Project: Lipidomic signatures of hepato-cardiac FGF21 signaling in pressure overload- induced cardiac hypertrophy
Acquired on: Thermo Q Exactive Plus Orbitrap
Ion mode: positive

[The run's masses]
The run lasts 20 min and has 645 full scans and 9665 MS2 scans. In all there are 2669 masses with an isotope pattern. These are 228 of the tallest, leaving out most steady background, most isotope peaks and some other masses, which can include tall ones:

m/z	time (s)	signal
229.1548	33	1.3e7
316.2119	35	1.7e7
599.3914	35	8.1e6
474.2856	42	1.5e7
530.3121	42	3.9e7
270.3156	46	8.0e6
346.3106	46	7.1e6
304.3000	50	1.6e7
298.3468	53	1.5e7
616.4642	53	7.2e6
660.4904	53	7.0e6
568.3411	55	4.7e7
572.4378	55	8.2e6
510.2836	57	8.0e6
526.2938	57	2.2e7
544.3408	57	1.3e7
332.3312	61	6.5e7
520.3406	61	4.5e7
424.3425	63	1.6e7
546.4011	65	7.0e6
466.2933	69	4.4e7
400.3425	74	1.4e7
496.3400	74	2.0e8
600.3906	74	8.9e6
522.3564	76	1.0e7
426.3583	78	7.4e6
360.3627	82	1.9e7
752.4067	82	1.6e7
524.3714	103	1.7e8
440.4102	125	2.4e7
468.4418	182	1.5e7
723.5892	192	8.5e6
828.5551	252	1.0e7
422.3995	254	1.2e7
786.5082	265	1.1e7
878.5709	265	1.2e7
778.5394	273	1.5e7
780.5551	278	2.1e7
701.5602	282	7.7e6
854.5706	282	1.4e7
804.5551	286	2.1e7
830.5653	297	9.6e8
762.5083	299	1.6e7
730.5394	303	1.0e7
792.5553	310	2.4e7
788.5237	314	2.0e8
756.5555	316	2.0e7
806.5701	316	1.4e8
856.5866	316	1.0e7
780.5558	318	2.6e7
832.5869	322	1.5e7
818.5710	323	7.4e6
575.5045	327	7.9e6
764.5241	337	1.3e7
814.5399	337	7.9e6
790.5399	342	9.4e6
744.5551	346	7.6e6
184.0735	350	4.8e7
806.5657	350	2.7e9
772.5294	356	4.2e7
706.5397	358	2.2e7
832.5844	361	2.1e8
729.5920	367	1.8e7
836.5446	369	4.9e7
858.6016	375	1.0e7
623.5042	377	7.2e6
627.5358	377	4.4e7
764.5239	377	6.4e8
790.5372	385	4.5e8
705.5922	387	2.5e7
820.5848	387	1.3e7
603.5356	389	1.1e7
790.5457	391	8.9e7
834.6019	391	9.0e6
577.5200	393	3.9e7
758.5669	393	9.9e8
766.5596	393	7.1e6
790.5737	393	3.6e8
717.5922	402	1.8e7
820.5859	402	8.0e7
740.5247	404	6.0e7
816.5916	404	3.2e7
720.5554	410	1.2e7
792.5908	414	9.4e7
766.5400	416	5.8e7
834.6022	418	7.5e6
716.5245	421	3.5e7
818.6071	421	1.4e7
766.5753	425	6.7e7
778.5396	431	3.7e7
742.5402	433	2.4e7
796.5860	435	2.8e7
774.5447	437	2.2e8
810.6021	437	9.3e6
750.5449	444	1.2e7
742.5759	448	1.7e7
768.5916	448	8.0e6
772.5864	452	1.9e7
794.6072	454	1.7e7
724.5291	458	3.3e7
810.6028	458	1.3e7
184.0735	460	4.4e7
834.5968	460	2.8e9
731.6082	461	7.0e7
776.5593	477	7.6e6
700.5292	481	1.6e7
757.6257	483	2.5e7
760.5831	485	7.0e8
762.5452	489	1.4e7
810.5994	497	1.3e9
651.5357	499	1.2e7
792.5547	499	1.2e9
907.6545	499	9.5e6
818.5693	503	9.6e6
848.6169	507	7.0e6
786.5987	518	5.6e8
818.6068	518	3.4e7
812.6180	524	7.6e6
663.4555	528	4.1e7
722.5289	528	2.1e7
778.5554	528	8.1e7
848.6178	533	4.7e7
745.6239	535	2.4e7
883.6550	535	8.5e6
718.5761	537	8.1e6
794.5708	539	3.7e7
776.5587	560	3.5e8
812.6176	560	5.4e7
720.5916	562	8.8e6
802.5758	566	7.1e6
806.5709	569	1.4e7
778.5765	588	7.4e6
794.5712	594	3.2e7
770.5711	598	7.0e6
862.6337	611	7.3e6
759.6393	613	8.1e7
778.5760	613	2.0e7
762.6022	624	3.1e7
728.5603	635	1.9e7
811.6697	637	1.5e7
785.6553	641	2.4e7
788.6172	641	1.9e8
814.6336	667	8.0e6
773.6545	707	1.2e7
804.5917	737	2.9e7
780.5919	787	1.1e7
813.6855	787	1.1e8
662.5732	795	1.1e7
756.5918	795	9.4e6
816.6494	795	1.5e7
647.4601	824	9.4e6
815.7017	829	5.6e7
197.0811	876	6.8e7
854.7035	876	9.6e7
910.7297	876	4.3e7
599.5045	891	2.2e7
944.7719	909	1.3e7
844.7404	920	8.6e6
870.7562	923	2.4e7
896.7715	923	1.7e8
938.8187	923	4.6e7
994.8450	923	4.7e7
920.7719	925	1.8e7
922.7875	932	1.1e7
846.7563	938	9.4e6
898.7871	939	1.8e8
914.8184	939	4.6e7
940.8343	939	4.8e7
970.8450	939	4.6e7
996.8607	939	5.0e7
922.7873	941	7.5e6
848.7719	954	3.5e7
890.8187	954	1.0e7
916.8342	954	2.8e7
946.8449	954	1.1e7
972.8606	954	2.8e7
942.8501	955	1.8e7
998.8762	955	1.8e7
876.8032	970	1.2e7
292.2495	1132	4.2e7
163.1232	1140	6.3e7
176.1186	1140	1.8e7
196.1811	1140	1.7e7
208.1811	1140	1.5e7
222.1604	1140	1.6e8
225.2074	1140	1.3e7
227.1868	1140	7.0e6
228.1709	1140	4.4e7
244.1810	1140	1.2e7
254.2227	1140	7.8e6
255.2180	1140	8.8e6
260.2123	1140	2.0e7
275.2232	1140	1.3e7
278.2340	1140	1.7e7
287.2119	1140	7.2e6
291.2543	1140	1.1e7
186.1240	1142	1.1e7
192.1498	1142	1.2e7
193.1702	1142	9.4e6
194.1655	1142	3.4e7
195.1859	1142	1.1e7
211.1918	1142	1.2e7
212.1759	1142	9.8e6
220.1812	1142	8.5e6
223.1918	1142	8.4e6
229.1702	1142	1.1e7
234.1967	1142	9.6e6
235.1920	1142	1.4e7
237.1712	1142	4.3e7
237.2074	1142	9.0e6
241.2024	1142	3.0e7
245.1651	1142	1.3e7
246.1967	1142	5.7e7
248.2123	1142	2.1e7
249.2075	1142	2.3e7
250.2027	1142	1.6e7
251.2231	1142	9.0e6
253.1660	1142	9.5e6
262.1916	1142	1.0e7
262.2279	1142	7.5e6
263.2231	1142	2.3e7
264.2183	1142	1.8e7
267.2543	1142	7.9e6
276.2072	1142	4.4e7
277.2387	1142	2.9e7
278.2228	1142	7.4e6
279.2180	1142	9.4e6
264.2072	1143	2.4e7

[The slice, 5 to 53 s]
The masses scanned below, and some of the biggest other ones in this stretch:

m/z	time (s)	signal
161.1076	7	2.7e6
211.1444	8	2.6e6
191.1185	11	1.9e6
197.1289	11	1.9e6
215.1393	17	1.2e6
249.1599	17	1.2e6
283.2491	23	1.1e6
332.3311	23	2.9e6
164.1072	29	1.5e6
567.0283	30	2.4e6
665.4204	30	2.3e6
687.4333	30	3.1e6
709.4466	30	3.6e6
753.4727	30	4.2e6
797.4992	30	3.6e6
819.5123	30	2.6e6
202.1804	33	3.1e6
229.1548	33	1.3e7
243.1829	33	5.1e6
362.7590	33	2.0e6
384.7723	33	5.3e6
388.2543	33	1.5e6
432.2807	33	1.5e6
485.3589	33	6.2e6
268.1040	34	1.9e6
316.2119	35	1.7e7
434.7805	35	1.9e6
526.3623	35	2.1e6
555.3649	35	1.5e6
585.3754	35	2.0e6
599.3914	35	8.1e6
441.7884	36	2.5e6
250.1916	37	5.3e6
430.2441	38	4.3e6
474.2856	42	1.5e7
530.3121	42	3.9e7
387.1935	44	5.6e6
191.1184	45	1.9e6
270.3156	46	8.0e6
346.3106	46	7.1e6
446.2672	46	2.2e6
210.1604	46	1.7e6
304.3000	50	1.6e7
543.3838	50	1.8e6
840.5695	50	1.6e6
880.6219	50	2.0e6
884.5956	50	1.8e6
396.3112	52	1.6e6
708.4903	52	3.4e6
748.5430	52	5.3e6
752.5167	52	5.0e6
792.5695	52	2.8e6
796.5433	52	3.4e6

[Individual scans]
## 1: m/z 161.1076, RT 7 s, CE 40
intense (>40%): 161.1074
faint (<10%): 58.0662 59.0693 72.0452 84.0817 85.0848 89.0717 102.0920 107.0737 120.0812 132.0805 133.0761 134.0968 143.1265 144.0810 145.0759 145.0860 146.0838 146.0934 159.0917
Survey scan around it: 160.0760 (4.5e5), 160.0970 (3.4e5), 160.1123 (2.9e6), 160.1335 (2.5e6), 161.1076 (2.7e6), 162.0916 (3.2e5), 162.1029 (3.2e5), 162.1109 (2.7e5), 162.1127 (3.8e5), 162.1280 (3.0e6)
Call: Ion formula probably C10H13N2+. The call may need more than this one scan.
Fragment ions: 58.0662 = C3H8N+ | 84.0817 = C5H10N+ (loss of C5H3N) | 107.0737 = C7H9N+• | 133.0761 = C8H9N2+ (loss of C2H4) | 144.0810 = C10H10N+ (loss of NH3) | 145.0759 = C9H9N2+ (loss of CH4) | 146.0838 = C9H10N2+• | 161.1074 = C10H13N2+ precursor
Ranked candidates for C10H12N2 [M+H]+: Anatabine, C1=CCC(c2cccnc2)NC1 (0.11) | Tryptamine, NCCc1c[nH]c2ccccc12 (0.03) | something else (0.86)

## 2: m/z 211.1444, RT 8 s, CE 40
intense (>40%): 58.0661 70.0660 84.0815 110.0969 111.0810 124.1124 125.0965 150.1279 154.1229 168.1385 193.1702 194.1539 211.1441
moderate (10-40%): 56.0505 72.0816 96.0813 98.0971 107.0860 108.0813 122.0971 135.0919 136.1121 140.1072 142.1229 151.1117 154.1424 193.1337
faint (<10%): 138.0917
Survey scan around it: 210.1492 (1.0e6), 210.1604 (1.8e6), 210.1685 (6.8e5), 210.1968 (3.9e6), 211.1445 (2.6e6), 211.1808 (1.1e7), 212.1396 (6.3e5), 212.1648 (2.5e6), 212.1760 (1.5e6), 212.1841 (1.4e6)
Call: C11H19N2O2+; most likely C11H18N2O2 as [M+H]+. No structure assigned. The spectrum may be mixed.
Fragment ions: 56.0505 = C3H6N+ | 58.0661 = C3H8N+ | 70.0660 = C4H8N+ | 72.0816 = C4H10N+ | 84.0815 = C5H10N+ | 96.0813 = C6H10N+ | 98.0971 = C6H12N+ | 107.0860 = C8H11+ | 108.0813 = C7H10N+ | 110.0969 = C7H12N+ | 111.0810 = C7H11O+ | 124.1124 = C8H14N+ (loss of C3H5NO2) | 125.0965 = C8H13O+ (loss of C3H6N2O) | 136.1121 = C9H14N+ (loss of C2H5NO2) | 138.0917 = C8H12NO+ (loss of C3H7NO) | 140.1072 = C8H14NO+ (loss of C3H5NO) | 142.1229 = C8H16NO+ (loss of C3H3NO) | 150.1279 = C10H16N+ (loss of CH3NO2) | 151.1117 = C10H15O+ (loss of CH4N2O) | 154.1229 = C9H16NO+ (loss of C2H3NO) | 168.1385 = C10H18NO+ (loss of HNCO) | 193.1337 = C11H17N2O+ (loss of H2O) | 211.1441 = C11H19N2O2+ precursor

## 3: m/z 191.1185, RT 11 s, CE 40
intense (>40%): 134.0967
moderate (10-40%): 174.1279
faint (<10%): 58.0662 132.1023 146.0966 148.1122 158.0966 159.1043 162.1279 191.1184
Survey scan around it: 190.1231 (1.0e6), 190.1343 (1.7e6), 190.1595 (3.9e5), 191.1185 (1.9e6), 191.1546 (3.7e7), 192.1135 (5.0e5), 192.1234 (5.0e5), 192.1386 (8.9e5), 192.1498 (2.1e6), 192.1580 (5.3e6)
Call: Ion formula probably C11H15N2O+. The spectrum may be mixed.
Fragment ions: 148.1122 = C10H14N+ (loss of HNCO) | 191.1184 = C11H15N2O+ precursor

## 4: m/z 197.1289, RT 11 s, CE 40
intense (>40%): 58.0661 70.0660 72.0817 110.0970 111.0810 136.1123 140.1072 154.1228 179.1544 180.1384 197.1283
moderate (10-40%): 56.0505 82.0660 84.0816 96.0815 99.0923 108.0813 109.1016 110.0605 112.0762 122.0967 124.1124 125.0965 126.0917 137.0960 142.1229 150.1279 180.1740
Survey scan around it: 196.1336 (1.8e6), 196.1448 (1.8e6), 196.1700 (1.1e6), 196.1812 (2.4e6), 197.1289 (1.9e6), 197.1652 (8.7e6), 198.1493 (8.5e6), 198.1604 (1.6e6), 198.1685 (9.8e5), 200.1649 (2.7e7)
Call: C10H17N2O2+; most likely C10H16N2O2 as [M+H]+. No structure assigned. The spectrum may be mixed.
Fragment ions: 56.0505 = C3H6N+ | 58.0661 = C3H8N+ | 70.0660 = C4H8N+ | 72.0817 = C4H10N+ | 82.0660 = C5H8N+ | 84.0816 = C5H10N+ | 96.0815 = C6H10N+ | 99.0923 = C5H11N2+ (loss of C5H6O2) | 108.0813 = C7H10N+ (loss of C3H7NO2) | 109.1016 = C8H13+ (loss of C2H4N2O2) | 110.0605 = C6H8NO+ (loss of C4H9NO) | 110.0970 = C7H12N+ (loss of C3H5NO2) | 111.0810 = C7H11O+ (loss of C3H6N2O) | 112.0762 = C6H10NO+ (loss of C4H7NO) | 124.1124 = C8H14N+ (loss of C2H3NO2) | 125.0965 = C8H13O+ (loss of C2H4N2O) | 126.0917 = C7H12NO+ (loss of C3H5NO) | 136.1123 = C9H14N+ (loss of CH3NO2) | 137.0960 = C9H13O+ (loss of CH4N2O) | 140.1072 = C8H14NO+ (loss of C2H3NO) | 142.1229 = C8H16NO+ (loss of C2HNO) | 154.1228 = C9H16NO+ (loss of HNCO) | 197.1283 = C10H17N2O2+ precursor

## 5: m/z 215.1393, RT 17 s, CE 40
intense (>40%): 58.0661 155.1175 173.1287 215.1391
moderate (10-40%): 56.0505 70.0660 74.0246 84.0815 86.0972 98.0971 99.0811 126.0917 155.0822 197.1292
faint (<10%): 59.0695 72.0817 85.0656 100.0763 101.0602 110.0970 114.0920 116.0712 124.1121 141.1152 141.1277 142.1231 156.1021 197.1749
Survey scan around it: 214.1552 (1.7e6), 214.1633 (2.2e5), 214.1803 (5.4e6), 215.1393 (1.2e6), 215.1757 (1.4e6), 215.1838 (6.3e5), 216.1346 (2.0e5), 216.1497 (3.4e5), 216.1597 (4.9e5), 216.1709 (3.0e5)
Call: C10H19N2O3+; most likely C10H18N2O3 as [M+H]+. No structure assigned. The spectrum may be mixed.
Fragment ions: 56.0505 = C3H6N+ | 58.0661 = C3H8N+ | 70.0660 = C4H8N+ | 72.0817 = C4H10N+ | 74.0246 = C2H4NO2+ | 84.0815 = C5H10N+ | 85.0656 = C5H9O+ | 86.0972 = C5H12N+ | 98.0971 = C6H12N+ | 99.0811 = C6H11O+ | 100.0763 = C5H10NO+ | 101.0602 = C5H9O2+ | 110.0970 = C7H12N+ | 114.0920 = C6H12NO+ | 116.0712 = C5H10NO2+ (loss of C5H9NO) | 124.1121 = C8H14N+ (loss of C2H5NO3) | 126.0917 = C7H12NO+ (loss of C3H7NO2) | 141.1277 = C9H17O+ (loss of CH2N2O2) | 142.1231 = C8H16NO+ (loss of C2H3NO2) | 155.0822 = C7H11N2O2+ (loss of C3H8O) | 156.1021 = C8H14NO2+ (loss of C2H5NO) | 173.1287 = C8H17N2O2+ (loss of C2H2O) | 197.1292 = C10H17N2O2+ (loss of H2O) | 215.1391 = C10H19N2O3+ precursor

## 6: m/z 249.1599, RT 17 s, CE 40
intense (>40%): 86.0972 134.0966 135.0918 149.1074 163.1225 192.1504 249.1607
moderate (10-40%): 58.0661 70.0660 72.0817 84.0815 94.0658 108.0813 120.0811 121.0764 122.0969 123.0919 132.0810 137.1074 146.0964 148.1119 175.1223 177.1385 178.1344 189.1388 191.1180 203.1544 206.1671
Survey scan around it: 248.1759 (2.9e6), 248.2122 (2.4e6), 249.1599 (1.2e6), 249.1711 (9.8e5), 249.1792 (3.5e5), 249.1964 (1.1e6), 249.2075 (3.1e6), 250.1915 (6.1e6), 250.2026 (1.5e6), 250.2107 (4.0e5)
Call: By mass alone: 149.1074 C9H13N2+, 137.1074 C8H13N2+, 132.0810 C9H10N+, 123.0919 C7H11N2+, 121.0764 C7H9N2+, 108.0813 C7H10N+, 94.0658 C6H8N+, 86.0972 C5H12N+, 84.0815 C5H10N+, 72.0817 C4H10N+, 70.0660 C4H8N+, 58.0661 C3H8N+. Possible markers: 86.0972 (leucine or isoleucine immonium), 84.0815 (lysine or pipecolate immonium), 70.0660 (proline immonium). No formula scored well. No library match. The spectrum may be mixed.

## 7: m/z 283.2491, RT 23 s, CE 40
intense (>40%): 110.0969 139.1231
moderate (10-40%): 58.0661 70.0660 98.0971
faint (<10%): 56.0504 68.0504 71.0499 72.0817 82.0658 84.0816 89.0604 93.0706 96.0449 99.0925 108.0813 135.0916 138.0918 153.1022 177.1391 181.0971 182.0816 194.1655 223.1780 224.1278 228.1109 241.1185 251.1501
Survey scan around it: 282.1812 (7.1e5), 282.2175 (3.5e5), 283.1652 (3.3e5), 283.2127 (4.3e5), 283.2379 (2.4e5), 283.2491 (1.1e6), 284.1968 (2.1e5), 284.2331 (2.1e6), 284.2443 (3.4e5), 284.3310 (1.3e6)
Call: By mass alone: 139.1231 C8H15N2+, 110.0969 C7H12N+, 98.0971 C6H12N+, 96.0449 C5H6NO+, 84.0816 C5H10N+, 82.0658 C5H8N+, 72.0817 C4H10N+, 70.0660 C4H8N+, 58.0661 C3H8N+, 56.0504 C3H6N+. Ranked ion formulas (unconfirmed): C15H31N4O+ 0.22. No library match. The spectrum may be mixed.

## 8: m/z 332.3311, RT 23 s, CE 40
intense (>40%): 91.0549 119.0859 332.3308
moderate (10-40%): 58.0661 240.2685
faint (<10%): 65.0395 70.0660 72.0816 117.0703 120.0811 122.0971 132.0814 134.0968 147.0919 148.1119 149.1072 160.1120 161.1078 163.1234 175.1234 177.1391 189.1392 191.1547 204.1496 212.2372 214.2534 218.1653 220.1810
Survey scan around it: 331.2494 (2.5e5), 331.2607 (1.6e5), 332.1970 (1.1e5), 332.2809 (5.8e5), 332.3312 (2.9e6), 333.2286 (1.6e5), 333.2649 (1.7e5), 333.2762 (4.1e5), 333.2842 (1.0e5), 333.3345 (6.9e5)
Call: Ranked ion formulas (unconfirmed): C23H42N+ 0.80. If C23H42N+: fragments: 119.0859 C9H11+, 117.0703 C9H9+, 91.0549 C7H7+, 58.0661 C3H8N+. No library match.

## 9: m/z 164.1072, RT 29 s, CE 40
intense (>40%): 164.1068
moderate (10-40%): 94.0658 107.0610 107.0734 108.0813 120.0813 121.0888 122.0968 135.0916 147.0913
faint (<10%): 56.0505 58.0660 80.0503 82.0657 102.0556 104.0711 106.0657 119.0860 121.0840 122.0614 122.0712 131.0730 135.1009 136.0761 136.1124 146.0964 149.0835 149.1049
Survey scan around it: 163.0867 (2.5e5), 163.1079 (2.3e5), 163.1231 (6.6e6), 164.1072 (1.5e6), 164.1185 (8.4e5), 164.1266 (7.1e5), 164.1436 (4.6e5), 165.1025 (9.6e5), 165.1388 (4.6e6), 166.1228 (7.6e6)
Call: Composition C10H14NO+; not identified further. The spectrum may be mixed.
Fragment ions: 56.0505 = C3H6N+ | 58.0660 = C3H8N+ | 80.0503 = C5H6N+ (loss of C5H8O) | 82.0657 = C5H8N+ (loss of C5H6O) | 94.0658 = C6H8N+ (loss of C4H6O) | 106.0657 = C7H8N+ (loss of C3H6O) | 107.0734 = C7H9N+• | 108.0813 = C7H10N+ (loss of C3H4O) | 119.0860 = C9H11+ (loss of CH3NO) | 121.0888 = C8H11N+• | 122.0614 = C7H8NO+ (loss of C3H6) | 131.0730 = C9H9N+• | 136.0761 = C8H10NO+ (loss of C2H4) | 136.1124 = C9H14N+ (loss of CO) | 146.0964 = C10H12N+ (loss of H2O) | 149.0835 = C9H11NO+• | 164.1068 = C10H14NO+ precursor

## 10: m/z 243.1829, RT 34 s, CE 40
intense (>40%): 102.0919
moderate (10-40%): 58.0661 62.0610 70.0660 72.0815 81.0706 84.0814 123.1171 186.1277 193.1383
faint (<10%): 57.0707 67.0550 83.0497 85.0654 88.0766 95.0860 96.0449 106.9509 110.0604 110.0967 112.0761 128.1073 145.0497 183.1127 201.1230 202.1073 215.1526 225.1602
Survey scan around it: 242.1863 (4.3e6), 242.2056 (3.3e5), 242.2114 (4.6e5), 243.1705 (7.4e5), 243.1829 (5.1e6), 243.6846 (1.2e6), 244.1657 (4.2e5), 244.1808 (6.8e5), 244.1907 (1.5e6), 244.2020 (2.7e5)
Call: By mass alone: 123.1171 C9H15+, 102.0919 C5H12NO+, 88.0766 C4H10NO+, 84.0814 C5H10N+, 81.0706 C6H9+, 72.0815 C4H10N+, 70.0660 C4H8N+, 62.0610 C2H8NO+, 58.0661 C3H8N+, 57.0707 C4H9+. Possible markers: 84.0814 (lysine or pipecolate immonium), 70.0660 (proline immonium). No formula scored well. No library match.

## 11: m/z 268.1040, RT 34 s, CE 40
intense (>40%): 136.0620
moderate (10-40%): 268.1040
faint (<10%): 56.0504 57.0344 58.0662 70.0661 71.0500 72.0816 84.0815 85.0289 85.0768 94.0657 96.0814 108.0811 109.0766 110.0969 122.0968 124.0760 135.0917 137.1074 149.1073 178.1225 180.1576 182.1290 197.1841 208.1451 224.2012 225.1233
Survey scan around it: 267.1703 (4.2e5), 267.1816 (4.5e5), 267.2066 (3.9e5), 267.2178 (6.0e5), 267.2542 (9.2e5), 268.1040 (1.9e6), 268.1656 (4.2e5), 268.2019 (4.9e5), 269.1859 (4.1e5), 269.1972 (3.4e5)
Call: Tentatively Adenosine, Nc1ncnc2c1ncn2C1OC(CO)C(O)C1O (C10H13N5O4, [M+H]+).
Fragment ions: 58.0662 = C3H8N+ | 84.0815 = C5H10N+ | 136.0620 = C5H6N5+ | 268.1040 = C10H14N5O4+ precursor
Ranked candidates for C10H13N5O4 [M+H]+: Adenosine, Nc1ncnc2c1ncn2C1OC(CO)C(O)C1O (0.50) | something else (0.50)

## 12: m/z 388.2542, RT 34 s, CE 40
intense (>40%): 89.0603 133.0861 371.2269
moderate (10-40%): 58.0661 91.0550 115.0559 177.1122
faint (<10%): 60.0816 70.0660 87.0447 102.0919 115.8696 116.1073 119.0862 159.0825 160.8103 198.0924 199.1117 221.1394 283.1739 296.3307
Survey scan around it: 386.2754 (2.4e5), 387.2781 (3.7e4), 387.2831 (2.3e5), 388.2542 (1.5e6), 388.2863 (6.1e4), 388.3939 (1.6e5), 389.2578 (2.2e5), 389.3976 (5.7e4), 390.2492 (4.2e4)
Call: [M+NH4]+ of C16H34O9, probably Octaethylene glycol, OCCOCCOCCOCCOCCOCCOCCOCCO. Likely class: Organooxygen compounds.
Fragment ions: 87.0447 = C4H7O2+ | 89.0603 = C4H9O2+ | 91.0550 = C7H7+ | 119.0862 = C9H11+ | 133.0861 = C6H13O3+ | 177.1122 = C8H17O4+
Ranked candidates for C16H34O9 [M+NH4]+: Octaethylene glycol, OCCOCCOCCOCCOCCOCCOCCOCCO (0.87) | something else (0.13)

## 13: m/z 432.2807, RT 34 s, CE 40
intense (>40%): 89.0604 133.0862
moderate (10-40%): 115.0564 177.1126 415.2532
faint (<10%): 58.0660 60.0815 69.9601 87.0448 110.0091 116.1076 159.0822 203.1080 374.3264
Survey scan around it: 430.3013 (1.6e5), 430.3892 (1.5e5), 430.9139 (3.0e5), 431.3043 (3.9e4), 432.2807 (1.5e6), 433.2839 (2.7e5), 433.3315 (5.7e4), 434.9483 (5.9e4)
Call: [M+NH4]+ of C18H38O10, probably Nonaethylene glycol, OCCOCCOCCOCCOCCOCCOCCOCCOCCO. Likely class: Organooxygen compounds.
Fragment ions: 87.0448 = C4H7O2+ | 89.0604 = C4H9O2+ | 133.0862 = C6H13O3+ | 159.0822 = C11H11O+ | 177.1126 = C8H17O4+ | 203.1080 = C13H15O2+
Ranked candidates for C18H38O10 [M+NH4]+: Nonaethylene glycol, OCCOCCOCCOCCOCCOCCOCCOCCOCCO (0.85) | something else (0.15)

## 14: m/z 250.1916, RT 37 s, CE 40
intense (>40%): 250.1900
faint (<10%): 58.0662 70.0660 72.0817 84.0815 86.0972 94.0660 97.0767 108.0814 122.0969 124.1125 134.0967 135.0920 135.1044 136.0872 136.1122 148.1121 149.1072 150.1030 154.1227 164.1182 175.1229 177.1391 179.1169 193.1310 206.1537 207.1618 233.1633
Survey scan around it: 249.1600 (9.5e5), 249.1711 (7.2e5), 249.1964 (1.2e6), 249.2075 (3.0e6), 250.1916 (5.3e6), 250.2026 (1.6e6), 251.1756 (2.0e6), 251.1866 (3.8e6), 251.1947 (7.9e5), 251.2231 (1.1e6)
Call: By mass alone: 150.1030 C8H12N3+, 136.1122 C9H14N+, 136.0872 C7H10N3+, 124.1125 C8H14N+, 108.0814 C7H10N+, 97.0767 C5H9N2+, 94.0660 C6H8N+, 86.0972 C5H12N+, 84.0815 C5H10N+, 72.0817 C4H10N+, 70.0660 C4H8N+, 58.0662 C3H8N+. Possible markers: 86.0972 (leucine or isoleucine immonium), 84.0815 (lysine or pipecolate immonium), 70.0660 (proline immonium). No formula scored well. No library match.

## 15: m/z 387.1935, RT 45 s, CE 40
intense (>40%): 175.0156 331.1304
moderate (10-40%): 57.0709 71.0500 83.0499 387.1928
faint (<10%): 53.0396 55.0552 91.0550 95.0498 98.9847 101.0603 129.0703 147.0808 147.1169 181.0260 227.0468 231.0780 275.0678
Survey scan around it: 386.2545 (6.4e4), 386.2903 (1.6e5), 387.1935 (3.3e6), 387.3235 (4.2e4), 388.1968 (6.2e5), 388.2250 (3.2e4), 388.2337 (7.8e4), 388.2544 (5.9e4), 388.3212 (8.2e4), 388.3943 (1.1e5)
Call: Ion formula probably C21H27N2O5+.
Fragment ions: 57.0709 = C4H9+ | 71.0500 = C4H7O+ | 83.0499 = C5H7O+ | 101.0603 = C5H9O2+ | 227.0468 = C12H7N2O3+ | 231.0780 = C12H11N2O3+ | 275.0678 = C13H11N2O5+ | 331.1304 = C17H19N2O5+ (loss of C4H8) | 387.1928 = C21H27N2O5+ precursor

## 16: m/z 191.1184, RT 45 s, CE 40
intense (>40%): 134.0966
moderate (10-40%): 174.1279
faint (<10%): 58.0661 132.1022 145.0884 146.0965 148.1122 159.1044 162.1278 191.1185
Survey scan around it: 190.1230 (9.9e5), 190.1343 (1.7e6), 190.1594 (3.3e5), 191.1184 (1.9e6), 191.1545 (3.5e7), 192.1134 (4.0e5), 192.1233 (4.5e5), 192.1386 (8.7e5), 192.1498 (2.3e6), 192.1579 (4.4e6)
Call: Ion formula probably C11H15N2O+. The spectrum may be mixed.
Fragment ions: 148.1122 = C10H14N+ (loss of HNCO) | 191.1185 = C11H15N2O+ precursor

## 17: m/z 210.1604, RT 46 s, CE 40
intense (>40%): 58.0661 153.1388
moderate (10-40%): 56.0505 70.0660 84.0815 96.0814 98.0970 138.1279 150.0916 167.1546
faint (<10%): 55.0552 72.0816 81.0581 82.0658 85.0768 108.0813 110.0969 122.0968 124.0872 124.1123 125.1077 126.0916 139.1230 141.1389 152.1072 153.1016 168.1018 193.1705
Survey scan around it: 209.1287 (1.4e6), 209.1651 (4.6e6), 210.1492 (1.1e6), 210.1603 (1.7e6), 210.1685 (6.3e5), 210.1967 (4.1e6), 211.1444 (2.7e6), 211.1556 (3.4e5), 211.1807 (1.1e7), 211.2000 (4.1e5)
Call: Ranked ion formulas (unconfirmed): C11H20N3O+ 0.83. Top candidate: [M+H]+ of C11H19N3O. If C11H20N3O+: fragment formulas: 167.1546 C10H19N2+, 153.1388 C9H17N2+, 152.1072 C9H14NO+, 150.0916 C9H12NO+, 141.1389 C8H17N2+, 139.1230 C8H15N2+, 138.1279 C9H16N+, 126.0916 C7H12NO+, 125.1077 C7H13N2+, 124.1123 C8H14N+, 124.0872 C6H10N3+, 110.0969 C7H12N+, 108.0813 C7H10N+, 98.0970 C6H12N+, 96.0814 C6H10N+, 85.0768 C4H9N2+, 84.0815 C5H10N+, 82.0658 C5H8N+, 72.0816 C4H10N+, 70.0660 C4H8N+, 58.0661 C3H8N+, 56.0505 C3H6N+, 55.0552 C4H7+. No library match. The spectrum may be mixed.

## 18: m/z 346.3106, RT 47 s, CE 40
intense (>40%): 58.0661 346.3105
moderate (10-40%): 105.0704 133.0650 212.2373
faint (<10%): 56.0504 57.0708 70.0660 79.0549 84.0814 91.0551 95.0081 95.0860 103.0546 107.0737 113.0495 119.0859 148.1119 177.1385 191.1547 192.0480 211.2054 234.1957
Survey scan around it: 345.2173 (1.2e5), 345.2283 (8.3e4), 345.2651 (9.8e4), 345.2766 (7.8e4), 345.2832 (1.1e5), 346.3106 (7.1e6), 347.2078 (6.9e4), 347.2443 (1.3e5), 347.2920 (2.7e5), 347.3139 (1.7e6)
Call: C23H40NO+; most likely C23H40NO as [M]+. No structure assigned. Likely class: Benzene and substituted derivatives.
Fragment ions: 58.0661 = C3H8N+ | 91.0551 = C7H7+ | 105.0704 = C8H9+ | 133.0650 = C9H9O+ | 346.3105 = C23H40NO+ precursor
Ranked candidates for C23H40NO [M]+: CCCCCCCCCCCC[N+](C)(C)Cc1ccc(C(C)=O)cc1 (in silico) (0.20) | dodecyl-dimethyl-[(2R)-1-oxo-1-phenylpropan-2-yl]azanium, CCCCCCCCCCCC[N+](C)(C)C(C)C(=O)c1ccccc1 (0.03) | something else (0.77)

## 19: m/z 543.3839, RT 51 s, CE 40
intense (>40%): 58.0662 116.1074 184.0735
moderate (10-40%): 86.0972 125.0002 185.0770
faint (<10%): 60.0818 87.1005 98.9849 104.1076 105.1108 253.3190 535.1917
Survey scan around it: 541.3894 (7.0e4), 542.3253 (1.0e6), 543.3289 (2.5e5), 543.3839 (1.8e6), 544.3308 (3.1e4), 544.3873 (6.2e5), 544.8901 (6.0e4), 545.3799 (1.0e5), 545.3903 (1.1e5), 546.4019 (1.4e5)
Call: By mass alone: 104.1076 C5H14NO+, 86.0972 C5H12N+, 60.0818 C3H10N+, 58.0662 C3H8N+. No formula scored well. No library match.

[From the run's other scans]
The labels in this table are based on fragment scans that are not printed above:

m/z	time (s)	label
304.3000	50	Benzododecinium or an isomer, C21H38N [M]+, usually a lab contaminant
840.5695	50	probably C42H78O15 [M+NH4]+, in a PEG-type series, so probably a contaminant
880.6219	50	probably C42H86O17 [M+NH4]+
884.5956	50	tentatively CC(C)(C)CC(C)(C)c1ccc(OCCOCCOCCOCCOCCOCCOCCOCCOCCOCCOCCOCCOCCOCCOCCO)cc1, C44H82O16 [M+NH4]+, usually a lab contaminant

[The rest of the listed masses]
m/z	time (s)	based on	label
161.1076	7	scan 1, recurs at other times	tentatively C10H13N2+ (perhaps background, or a peak's tail)
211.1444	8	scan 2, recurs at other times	probably C11H18N2O2 [M+H]+ (the spectrum may be mixed) (perhaps background, or a peak's tail)
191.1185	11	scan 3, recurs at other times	tentatively C11H15N2O+ (the spectrum may be mixed) (perhaps background, or a peak's tail)
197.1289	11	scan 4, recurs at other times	probably C10H16N2O2 [M+H]+ (the spectrum may be mixed) (perhaps background, or a peak's tail)
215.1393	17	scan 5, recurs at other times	probably C10H18N2O3 [M+H]+ (the spectrum may be mixed) (perhaps background, or a peak's tail)
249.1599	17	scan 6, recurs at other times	unknown (perhaps background, or a peak's tail)
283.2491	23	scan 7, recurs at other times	unknown (perhaps background, or a peak's tail)
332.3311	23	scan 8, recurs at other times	unknown (perhaps background, or a peak's tail)
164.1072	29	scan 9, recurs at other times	C10H14NO+ (the spectrum may be mixed) (perhaps background, or a peak's tail)
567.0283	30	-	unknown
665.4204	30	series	probably a PEG-type polymer or detergent, one of a series with steps of C2H4O
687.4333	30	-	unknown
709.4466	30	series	probably a PEG-type polymer or detergent, one of a series with steps of C2H4O
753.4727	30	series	probably a PEG-type polymer or detergent, one of a series with steps of C2H4O
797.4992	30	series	probably a PEG-type polymer or detergent, one of a series with steps of C2H4O
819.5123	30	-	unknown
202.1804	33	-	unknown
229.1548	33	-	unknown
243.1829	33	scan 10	unknown
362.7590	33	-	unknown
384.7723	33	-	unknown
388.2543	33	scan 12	likely Octaethylene glycol, C16H34O9 [M+NH4]+, usually a lab contaminant
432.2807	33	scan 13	likely Nonaethylene glycol, C18H38O10 [M+NH4]+, usually a lab contaminant
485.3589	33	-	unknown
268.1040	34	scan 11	tentatively Adenosine, C10H13N5O4 [M+H]+
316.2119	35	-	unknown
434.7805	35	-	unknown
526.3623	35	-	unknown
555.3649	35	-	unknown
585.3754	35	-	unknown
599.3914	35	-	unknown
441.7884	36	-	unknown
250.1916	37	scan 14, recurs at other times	unknown (perhaps background, or a peak's tail)
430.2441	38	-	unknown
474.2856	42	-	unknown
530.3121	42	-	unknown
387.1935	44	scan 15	tentatively C21H27N2O5+
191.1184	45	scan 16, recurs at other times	tentatively C11H15N2O+ (the spectrum may be mixed) (perhaps background, or a peak's tail)
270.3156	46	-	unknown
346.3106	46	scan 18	probably C23H40NO [M]+
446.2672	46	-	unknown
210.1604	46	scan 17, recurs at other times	unknown (perhaps background, or a peak's tail)
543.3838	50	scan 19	unknown
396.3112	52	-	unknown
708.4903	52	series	probably a PEG-type polymer or detergent, one of a series with steps of C2H4O
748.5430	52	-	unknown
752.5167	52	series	probably a PEG-type polymer or detergent, one of a series with steps of C2H4O
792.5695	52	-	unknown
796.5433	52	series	probably a PEG-type polymer or detergent, one of a series with steps of C2H4O